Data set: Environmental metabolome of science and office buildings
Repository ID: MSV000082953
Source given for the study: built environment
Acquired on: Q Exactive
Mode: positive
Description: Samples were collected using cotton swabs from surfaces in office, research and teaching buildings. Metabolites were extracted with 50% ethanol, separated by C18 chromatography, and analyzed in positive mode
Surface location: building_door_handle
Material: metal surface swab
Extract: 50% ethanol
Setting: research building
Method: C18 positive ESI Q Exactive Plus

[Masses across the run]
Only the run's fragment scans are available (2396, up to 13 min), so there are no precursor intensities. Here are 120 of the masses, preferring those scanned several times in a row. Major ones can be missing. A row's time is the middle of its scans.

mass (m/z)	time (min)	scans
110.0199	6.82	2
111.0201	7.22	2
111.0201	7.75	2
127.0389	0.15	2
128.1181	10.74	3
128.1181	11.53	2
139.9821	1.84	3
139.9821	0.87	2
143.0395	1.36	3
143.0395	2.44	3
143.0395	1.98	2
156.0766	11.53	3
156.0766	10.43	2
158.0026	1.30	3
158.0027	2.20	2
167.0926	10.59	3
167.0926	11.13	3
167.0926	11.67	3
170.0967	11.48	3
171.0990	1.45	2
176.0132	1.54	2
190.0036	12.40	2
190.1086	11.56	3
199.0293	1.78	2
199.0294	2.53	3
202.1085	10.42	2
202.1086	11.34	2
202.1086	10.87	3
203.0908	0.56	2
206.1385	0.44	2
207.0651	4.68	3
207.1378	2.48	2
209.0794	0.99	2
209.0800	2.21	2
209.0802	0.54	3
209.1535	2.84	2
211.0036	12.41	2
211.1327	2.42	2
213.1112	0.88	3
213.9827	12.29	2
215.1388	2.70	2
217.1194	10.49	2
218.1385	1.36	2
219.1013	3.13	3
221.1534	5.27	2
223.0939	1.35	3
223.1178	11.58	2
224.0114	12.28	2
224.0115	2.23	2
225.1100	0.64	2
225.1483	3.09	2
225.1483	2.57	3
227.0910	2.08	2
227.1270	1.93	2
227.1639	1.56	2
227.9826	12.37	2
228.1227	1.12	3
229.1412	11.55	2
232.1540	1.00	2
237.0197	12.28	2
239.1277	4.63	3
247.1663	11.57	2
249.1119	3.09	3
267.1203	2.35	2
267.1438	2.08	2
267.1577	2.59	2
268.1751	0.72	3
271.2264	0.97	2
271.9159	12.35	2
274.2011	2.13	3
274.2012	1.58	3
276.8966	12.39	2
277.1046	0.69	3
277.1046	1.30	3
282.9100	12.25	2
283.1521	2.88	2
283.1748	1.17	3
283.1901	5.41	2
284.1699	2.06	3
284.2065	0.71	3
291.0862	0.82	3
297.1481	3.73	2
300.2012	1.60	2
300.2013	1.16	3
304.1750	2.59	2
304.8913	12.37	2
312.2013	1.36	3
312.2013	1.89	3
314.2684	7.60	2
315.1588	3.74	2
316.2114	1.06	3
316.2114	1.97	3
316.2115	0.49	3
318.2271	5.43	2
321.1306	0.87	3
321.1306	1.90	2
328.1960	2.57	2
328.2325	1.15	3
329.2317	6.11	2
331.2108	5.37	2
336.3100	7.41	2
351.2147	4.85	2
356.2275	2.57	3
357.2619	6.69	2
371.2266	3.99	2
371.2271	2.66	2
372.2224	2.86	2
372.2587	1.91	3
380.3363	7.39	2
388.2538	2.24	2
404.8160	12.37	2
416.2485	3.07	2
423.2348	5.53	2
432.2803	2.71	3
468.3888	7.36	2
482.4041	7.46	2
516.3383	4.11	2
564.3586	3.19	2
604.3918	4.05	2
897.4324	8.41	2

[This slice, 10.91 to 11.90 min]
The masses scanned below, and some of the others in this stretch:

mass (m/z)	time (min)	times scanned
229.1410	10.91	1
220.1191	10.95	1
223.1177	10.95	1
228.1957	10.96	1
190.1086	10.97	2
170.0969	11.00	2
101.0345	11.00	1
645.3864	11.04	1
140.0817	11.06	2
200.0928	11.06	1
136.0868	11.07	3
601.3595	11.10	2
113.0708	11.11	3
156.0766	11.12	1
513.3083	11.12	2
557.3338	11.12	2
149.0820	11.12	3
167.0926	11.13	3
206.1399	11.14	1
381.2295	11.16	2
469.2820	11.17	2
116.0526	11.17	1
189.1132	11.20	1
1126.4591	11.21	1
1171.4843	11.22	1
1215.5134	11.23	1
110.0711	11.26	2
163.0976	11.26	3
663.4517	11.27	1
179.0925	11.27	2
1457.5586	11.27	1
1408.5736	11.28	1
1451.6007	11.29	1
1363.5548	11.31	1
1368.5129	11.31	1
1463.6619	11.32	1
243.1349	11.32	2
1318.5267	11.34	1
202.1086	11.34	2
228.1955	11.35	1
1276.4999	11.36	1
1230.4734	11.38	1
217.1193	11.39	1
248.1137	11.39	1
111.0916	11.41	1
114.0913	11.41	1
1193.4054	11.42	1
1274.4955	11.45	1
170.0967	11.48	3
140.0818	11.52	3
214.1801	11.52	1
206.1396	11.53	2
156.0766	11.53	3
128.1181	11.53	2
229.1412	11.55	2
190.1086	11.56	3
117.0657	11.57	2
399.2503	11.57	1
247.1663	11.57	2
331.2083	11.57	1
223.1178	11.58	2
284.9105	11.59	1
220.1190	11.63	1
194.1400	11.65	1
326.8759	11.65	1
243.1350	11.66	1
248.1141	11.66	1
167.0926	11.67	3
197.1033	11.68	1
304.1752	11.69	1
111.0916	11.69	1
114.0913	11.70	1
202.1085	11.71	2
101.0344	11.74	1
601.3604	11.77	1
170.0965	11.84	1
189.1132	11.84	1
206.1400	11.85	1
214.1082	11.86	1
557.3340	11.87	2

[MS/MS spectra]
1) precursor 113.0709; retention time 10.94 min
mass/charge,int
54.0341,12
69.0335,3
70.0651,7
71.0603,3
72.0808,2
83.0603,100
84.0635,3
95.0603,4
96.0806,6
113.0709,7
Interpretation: Fragment formulas: 95.0603 C5H7N2+, 83.0603 C4H7N2+, 70.0651 C4H8N+, 54.0341 C3H4N+. Composition C5H9N2O+; not identified further. (p = 1.00)

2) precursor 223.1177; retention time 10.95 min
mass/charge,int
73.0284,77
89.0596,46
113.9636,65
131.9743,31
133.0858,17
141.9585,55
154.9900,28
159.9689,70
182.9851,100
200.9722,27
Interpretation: Peaks explained: 89.0596 C4H9O2+, 73.0284 C3H5O2+. Ion formula probably C9H19O6+. Much of the strong signal is not assigned to this ion.

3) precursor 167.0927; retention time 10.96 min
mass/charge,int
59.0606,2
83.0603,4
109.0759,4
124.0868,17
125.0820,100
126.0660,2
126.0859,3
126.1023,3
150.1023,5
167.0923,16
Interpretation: Assigned product ions: 125.0820 C5H9N4+, 124.0868 C6H10N3+. Ion C7H11N4O+, likely [M+H]+ of C7H10N4O; structure open. (p = 0.95). Likely class: Organonitrogen compounds.
Candidates for C7H10N4O [M+H]+, with the chance of each: CC(=O)Nc1nc(C)nc(C)n1 (in silico): 6%; CC(=O)Nc1nnc(C)c(C)n1 (in silico): 5%; N-[6-(methylamino)pyrimidin-4-yl]acetamide, CNc1cc(NC(C)=O)ncn1: 4%; not listed: 85%

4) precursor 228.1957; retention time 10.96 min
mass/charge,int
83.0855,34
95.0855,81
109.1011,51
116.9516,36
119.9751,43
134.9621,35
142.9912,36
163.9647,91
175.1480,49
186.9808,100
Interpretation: Composition C13H26NO2+; not identified further. Much of the strong signal is not assigned to this ion.

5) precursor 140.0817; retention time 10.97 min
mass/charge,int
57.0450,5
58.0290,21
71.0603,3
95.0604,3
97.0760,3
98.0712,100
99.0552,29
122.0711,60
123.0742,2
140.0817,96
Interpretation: Fragment formulas: 122.0711 C6H8N3+, 98.0712 C4H8N3+. Ion C6H10N3O+, likely [M+H]+ of C6H9N3O; structure open. (p = 0.84)

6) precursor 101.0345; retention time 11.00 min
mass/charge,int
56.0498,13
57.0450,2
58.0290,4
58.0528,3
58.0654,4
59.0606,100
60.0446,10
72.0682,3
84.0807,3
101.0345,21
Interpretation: Ion C3H5N2O2+, likely [M+H]+ of C3H4N2O2; structure open. Much of the strong signal is not assigned to this ion.

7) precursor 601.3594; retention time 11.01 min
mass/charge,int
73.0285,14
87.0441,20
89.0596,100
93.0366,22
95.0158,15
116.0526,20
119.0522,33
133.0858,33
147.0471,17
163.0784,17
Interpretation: By mass alone: 89.0596 C4H9O2+, 87.0441 C4H7O2+, 73.0285 C3H5O2+. Possible markers: 89.0596 (polyethylene glycol unit).

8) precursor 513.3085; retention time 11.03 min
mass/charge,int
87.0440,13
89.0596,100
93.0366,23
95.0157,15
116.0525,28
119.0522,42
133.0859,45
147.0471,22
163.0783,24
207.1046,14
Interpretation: By mass alone: 89.0596 C4H9O2+, 87.0440 C4H7O2+. Possible markers: 89.0596 (polyethylene glycol unit).

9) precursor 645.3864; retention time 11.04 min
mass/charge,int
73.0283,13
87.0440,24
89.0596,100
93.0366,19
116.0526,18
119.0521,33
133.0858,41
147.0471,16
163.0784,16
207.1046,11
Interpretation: By mass alone: 89.0596 C4H9O2+, 87.0440 C4H7O2+, 73.0283 C3H5O2+. Possible markers: 89.0596 (polyethylene glycol unit).

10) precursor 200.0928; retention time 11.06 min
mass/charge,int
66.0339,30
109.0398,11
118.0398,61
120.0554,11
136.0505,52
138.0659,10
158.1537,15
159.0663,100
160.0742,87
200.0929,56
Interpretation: Fragment formulas: 159.0663 C8H7N4+, 118.0398 C6H4N3+, 66.0339 C4H4N+. Ion formula probably C10H10N5+. (p = 0.79)

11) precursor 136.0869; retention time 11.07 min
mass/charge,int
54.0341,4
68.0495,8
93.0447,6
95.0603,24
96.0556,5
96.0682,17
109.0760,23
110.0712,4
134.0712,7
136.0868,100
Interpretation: Peaks explained: 109.0760 C6H9N2+, 95.0603 C5H7N2+, 93.0447 C5H5N2+, 68.0495 C4H6N+. Composition C7H10N3+; not identified further. (p = 0.94)

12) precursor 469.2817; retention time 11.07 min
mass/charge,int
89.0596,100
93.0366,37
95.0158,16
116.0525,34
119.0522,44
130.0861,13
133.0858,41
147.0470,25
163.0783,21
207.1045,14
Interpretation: By mass alone: 130.0861 C6H12NO2+, 89.0596 C4H9O2+. Possible markers: 89.0596 (polyethylene glycol unit).

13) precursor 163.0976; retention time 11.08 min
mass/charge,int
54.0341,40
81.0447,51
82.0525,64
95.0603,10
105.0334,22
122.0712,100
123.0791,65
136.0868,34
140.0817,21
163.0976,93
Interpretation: Assigned ions: 136.0868 C7H10N3+, 122.0712 C6H8N3+, 95.0603 C5H7N2+, 81.0447 C4H5N2+, 54.0341 C3H4N+. Composition C8H11N4+; not identified further. (p = 1.00)

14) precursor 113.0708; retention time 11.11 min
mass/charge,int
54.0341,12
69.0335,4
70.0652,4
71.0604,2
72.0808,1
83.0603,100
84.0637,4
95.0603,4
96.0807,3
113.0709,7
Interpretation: Assigned product ions: 83.0603 C4H7N2+, 54.0341 C3H4N+. Composition C5H9N2O+; not identified further. (p = 1.00).
Candidates for C5H8N2O [M+H]+, with the chance of each: 2H-pyrimidin-1-ylmethanol, OCN1C=CC=NC1: 24%; N#CCCN1COC1 (in silico): 3%; not listed: 73%

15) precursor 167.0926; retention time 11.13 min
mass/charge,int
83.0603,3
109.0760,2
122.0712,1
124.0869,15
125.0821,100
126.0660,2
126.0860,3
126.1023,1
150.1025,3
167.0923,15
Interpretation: Peaks explained: 125.0821 C5H9N4+, 124.0869 C6H10N3+. Composition C7H11N4O+; not identified further. (p = 0.98) Likely class: Organonitrogen compounds.

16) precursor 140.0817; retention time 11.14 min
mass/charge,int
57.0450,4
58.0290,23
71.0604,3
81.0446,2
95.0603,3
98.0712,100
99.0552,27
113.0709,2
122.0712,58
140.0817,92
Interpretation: Peaks explained: 122.0712 C6H8N3+, 99.0552 C4H7N2O+, 98.0712 C4H8N3+. Composition C6H10N3O+; not identified further. (p = 1.00) Likely class: Organonitrogen compounds.

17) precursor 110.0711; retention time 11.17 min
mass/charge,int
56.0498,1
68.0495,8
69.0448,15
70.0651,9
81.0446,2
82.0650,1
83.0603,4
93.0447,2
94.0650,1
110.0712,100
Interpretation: Fragment formulas: 70.0651 C4H8N+, 69.0448 C3H5N2+, 68.0495 C4H6N+. Composition C5H8N3+; not identified further. (p = 1.00)

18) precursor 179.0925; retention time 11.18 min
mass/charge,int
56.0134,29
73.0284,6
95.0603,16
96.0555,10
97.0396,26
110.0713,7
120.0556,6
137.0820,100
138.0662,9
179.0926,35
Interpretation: Peaks explained: 137.0820 C6H9N4+, 56.0134 C2H2NO+. Composition C8H11N4O+; not identified further. (p = 0.97)

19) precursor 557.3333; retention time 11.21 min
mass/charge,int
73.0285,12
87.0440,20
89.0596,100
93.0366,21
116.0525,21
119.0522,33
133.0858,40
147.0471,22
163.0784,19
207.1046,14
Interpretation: By mass alone: 89.0596 C4H9O2+, 87.0440 C4H7O2+, 73.0285 C3H5O2+. Possible markers: 89.0596 (polyethylene glycol unit).

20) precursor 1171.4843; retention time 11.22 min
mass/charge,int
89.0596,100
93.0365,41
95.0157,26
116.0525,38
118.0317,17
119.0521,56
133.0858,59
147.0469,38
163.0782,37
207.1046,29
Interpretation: By mass alone: 89.0596 C4H9O2+. Possible markers: 89.0596 (polyethylene glycol unit).

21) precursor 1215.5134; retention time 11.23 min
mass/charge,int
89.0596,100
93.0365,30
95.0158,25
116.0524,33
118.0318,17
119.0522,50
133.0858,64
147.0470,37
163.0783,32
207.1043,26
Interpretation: By mass alone: 89.0596 C4H9O2+. Possible markers: 89.0596 (polyethylene glycol unit).

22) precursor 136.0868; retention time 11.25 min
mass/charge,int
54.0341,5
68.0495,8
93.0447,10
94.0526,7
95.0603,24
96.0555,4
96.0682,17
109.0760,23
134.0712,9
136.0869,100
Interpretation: Peaks explained: 109.0760 C6H9N2+, 96.0555 C4H6N3+, 95.0603 C5H7N2+, 93.0447 C5H5N2+, 68.0495 C4H6N+, 54.0341 C3H4N+. Composition C7H10N3+; not identified further. (p = 0.94)

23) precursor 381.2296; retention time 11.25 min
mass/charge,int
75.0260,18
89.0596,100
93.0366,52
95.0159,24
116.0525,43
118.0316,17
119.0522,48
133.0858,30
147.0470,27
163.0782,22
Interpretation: Ranked ion formulas (unconfirmed): C18H37O6S+, score 0.11. By mass alone: 89.0596 C4H9O2+. Possible markers: 89.0596 (polyethylene glycol unit).

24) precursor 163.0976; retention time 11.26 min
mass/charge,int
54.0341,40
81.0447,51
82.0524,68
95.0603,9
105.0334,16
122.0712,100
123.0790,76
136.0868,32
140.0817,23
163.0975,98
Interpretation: Assigned ions: 136.0868 C7H10N3+, 122.0712 C6H8N3+, 95.0603 C5H7N2+, 81.0447 C4H5N2+, 54.0341 C3H4N+. Composition C8H11N4+; not identified further. (p = 1.00)

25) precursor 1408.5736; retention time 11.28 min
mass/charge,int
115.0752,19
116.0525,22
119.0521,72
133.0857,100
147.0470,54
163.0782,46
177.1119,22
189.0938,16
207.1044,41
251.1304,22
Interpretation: By mass alone: 115.0752 C6H11O2+.

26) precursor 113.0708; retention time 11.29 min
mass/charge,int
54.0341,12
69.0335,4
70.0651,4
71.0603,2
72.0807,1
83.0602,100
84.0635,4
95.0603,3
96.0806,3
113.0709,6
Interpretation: Fragments: 83.0602 C4H7N2+, 70.0651 C4H8N+, 54.0341 C3H4N+. Composition C5H9N2O+; not identified further. (p = 1.00).
Candidates for C5H8N2O [M+H]+, with the chance of each: 2H-pyrimidin-1-ylmethanol, OCN1C=CC=NC1: 24%; N#CCCN1COC1 (in silico): 3%; not listed: 73%

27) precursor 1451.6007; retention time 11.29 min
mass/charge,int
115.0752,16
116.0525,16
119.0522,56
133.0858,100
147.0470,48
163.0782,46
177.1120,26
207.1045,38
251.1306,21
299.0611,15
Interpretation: By mass alone: 115.0752 C6H11O2+.

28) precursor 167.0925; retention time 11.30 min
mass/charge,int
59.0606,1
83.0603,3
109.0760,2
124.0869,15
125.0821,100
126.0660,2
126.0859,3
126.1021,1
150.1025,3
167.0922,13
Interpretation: Fragments: 125.0821 C5H9N4+, 124.0869 C6H10N3+. Composition C7H11N4O+; not identified further. (p = 0.98) Likely class: Organonitrogen compounds.

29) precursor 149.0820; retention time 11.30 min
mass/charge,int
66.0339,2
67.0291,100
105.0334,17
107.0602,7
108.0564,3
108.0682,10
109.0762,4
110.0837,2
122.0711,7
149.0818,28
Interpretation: Fragment formulas: 122.0711 C6H8N3+, 107.0602 C6H7N2+, 67.0291 C3H3N2+. Composition C7H9N4+; not identified further. (p = 1.00)

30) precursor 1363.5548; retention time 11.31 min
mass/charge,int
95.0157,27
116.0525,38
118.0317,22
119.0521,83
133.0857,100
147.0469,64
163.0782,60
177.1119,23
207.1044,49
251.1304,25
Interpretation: No confident match or formula.

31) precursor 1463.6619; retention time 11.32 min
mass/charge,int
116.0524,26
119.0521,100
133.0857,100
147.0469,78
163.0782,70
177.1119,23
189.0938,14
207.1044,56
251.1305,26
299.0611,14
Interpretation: Not annotated.

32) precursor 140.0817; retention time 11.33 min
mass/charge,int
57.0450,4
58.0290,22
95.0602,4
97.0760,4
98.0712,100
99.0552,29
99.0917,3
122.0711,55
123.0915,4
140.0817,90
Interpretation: Assigned product ions: 122.0711 C6H8N3+, 99.0552 C4H7N2O+, 98.0712 C4H8N3+, 58.0290 C2H4NO+. Ion C6H10N3O+, likely [M+H]+ of C6H9N3O; structure open. (p = 0.85)

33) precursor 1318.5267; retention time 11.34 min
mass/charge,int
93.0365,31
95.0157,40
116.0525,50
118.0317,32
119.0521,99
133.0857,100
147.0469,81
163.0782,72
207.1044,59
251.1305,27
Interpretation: Unassigned.

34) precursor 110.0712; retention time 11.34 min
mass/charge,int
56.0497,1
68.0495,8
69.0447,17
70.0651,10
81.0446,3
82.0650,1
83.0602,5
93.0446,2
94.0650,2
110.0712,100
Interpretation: Peaks explained: 70.0651 C4H8N+, 69.0447 C3H5N2+. Composition C5H8N3+; not identified further. May be an in-source fragment. (p = 1.00)

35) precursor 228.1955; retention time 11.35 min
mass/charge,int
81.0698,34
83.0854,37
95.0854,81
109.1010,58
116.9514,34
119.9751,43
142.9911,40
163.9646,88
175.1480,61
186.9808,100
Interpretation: Peaks explained: 175.1480 C13H19+, 95.0854 C7H11+. Composition C13H26NO2+; not identified further. Much of the strong signal is not assigned to this ion.

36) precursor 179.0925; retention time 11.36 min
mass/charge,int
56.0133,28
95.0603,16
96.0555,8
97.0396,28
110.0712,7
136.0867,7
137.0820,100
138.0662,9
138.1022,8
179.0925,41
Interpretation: Assigned ions: 138.0662 C6H8N3O+, 137.0820 C6H9N4+, 97.0396 C4H5N2O+, 96.0555 C4H6N3+, 95.0603 C5H7N2+, 56.0133 C2H2NO+. Composition C8H11N4O+; not identified further. (p = 0.97)

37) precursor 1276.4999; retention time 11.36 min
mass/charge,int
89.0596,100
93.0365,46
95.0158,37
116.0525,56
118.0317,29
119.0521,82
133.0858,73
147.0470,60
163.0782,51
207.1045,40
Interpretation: By mass alone: 89.0596 C4H9O2+. Possible markers: 89.0596 (polyethylene glycol unit).

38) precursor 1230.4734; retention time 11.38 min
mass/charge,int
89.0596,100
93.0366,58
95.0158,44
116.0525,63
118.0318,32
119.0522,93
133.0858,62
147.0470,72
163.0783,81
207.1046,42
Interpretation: By mass alone: 89.0596 C4H9O2+. Possible markers: 89.0596 (polyethylene glycol unit).

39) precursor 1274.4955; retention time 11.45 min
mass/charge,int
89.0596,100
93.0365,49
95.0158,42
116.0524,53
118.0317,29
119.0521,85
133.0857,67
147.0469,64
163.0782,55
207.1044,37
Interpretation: By mass alone: 89.0596 C4H9O2+. Possible markers: 89.0596 (polyethylene glycol unit).

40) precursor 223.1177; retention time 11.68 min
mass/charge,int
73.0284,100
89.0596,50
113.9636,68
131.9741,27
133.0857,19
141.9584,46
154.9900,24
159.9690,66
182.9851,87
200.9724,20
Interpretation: Fragments: 89.0596 C4H9O2+, 73.0284 C3H5O2+. [M+H]+ of C9H18O6; a weak lead is 2-[2-[2-(2-hydroxyethoxy)ethoxy]ethoxy]ethyl formate, O=COCCOCCOCCOCCO or something close to it. Much of the strong signal is not assigned to this ion.

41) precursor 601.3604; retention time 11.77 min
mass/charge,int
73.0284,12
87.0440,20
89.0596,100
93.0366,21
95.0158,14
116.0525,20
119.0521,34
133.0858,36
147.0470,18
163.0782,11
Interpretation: By mass alone: 89.0596 C4H9O2+, 87.0440 C4H7O2+, 73.0284 C3H5O2+. Possible markers: 89.0596 (polyethylene glycol unit).

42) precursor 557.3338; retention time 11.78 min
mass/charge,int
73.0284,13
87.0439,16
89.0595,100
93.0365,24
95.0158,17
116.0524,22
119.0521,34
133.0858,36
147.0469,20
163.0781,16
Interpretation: By mass alone: 89.0595 C4H9O2+, 87.0439 C4H7O2+, 73.0284 C3H5O2+. Possible markers: 89.0595 (polyethylene glycol unit).

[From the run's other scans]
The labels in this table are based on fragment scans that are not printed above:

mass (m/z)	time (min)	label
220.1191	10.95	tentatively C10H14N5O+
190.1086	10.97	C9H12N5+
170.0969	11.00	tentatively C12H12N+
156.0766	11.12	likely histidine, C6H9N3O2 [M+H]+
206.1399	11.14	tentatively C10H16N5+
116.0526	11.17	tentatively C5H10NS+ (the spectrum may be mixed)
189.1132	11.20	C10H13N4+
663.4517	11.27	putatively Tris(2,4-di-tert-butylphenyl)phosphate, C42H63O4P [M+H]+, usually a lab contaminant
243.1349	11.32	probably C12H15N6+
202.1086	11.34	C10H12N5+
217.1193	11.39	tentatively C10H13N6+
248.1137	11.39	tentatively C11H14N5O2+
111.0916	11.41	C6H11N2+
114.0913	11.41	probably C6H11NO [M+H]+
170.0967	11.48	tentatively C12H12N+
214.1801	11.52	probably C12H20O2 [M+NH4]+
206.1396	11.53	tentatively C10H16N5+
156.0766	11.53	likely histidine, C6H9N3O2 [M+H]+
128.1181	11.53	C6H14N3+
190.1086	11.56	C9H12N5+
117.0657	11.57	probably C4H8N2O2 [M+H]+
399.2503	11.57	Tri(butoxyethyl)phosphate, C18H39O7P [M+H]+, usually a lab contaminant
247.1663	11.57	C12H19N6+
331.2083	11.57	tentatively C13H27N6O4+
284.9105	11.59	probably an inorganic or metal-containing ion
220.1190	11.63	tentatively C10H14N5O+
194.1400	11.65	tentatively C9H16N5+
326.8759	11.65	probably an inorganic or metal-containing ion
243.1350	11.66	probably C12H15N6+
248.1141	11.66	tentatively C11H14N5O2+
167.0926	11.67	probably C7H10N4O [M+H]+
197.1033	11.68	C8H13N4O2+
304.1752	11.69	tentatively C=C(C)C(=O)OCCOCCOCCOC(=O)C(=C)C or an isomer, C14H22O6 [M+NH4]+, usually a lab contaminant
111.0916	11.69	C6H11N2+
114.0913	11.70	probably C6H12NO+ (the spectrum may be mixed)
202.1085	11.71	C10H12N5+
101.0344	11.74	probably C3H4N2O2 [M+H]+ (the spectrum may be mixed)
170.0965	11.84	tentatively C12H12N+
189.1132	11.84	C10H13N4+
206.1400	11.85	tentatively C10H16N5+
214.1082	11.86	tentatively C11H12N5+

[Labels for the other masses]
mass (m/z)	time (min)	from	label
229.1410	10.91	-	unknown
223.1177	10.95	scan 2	tentatively C9H19O6+ (the spectrum may be mixed)
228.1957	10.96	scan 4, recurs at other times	probably C13H26NO2+ (the spectrum may be mixed) (perhaps background, or a peak's tail)
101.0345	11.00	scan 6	probably C3H4N2O2 [M+H]+ (the spectrum may be mixed)
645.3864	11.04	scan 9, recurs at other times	unknown (perhaps background, or a peak's tail)
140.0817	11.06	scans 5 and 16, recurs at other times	probably C6H9N3O [M+H]+ (perhaps background, or a peak's tail)
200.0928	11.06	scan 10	tentatively C10H10N5+
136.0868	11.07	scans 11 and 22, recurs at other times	C7H10N3+ (perhaps background, or a peak's tail)
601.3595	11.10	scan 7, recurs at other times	unknown (perhaps background, or a peak's tail)
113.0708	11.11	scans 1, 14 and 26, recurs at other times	C5H9N2O+ (perhaps background, or a peak's tail)
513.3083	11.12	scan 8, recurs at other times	unknown (perhaps background, or a peak's tail)
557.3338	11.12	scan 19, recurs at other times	unknown (perhaps background, or a peak's tail)
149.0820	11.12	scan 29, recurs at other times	C7H9N4+ (perhaps background, or a peak's tail)
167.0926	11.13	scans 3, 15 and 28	probably C7H10N4O [M+H]+
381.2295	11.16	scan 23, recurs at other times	unknown (perhaps background, or a peak's tail)
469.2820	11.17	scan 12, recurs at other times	unknown (perhaps background, or a peak's tail)
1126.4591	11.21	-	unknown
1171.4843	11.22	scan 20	unknown
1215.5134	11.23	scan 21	unknown
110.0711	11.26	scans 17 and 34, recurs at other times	C5H8N3+ (perhaps background, or a peak's tail)
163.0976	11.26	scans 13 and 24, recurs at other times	C8H11N4+ (perhaps background, or a peak's tail)
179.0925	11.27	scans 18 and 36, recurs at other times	C8H11N4O+ (perhaps background, or a peak's tail)
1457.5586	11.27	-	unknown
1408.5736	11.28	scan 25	unknown
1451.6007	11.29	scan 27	unknown
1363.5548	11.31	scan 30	unknown
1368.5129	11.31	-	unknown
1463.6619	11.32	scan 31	unknown
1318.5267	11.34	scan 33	unknown
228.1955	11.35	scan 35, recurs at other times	probably C13H26NO2+ (the spectrum may be mixed) (perhaps background, or a peak's tail)
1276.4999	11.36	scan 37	unknown
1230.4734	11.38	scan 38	unknown
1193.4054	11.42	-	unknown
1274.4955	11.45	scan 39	unknown
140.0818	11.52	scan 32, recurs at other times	probably C6H9N3O [M+H]+ (perhaps background, or a peak's tail)
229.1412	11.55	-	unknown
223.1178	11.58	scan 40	tentatively 2-[2-[2-(2-hydroxyethoxy)ethoxy]ethoxy]ethyl formate or an isomer, C9H18O6 [M+H]+ (the spectrum may be mixed), usually a lab contaminant
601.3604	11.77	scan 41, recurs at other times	unknown (perhaps background, or a peak's tail)
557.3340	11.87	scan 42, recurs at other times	unknown (perhaps background, or a peak's tail)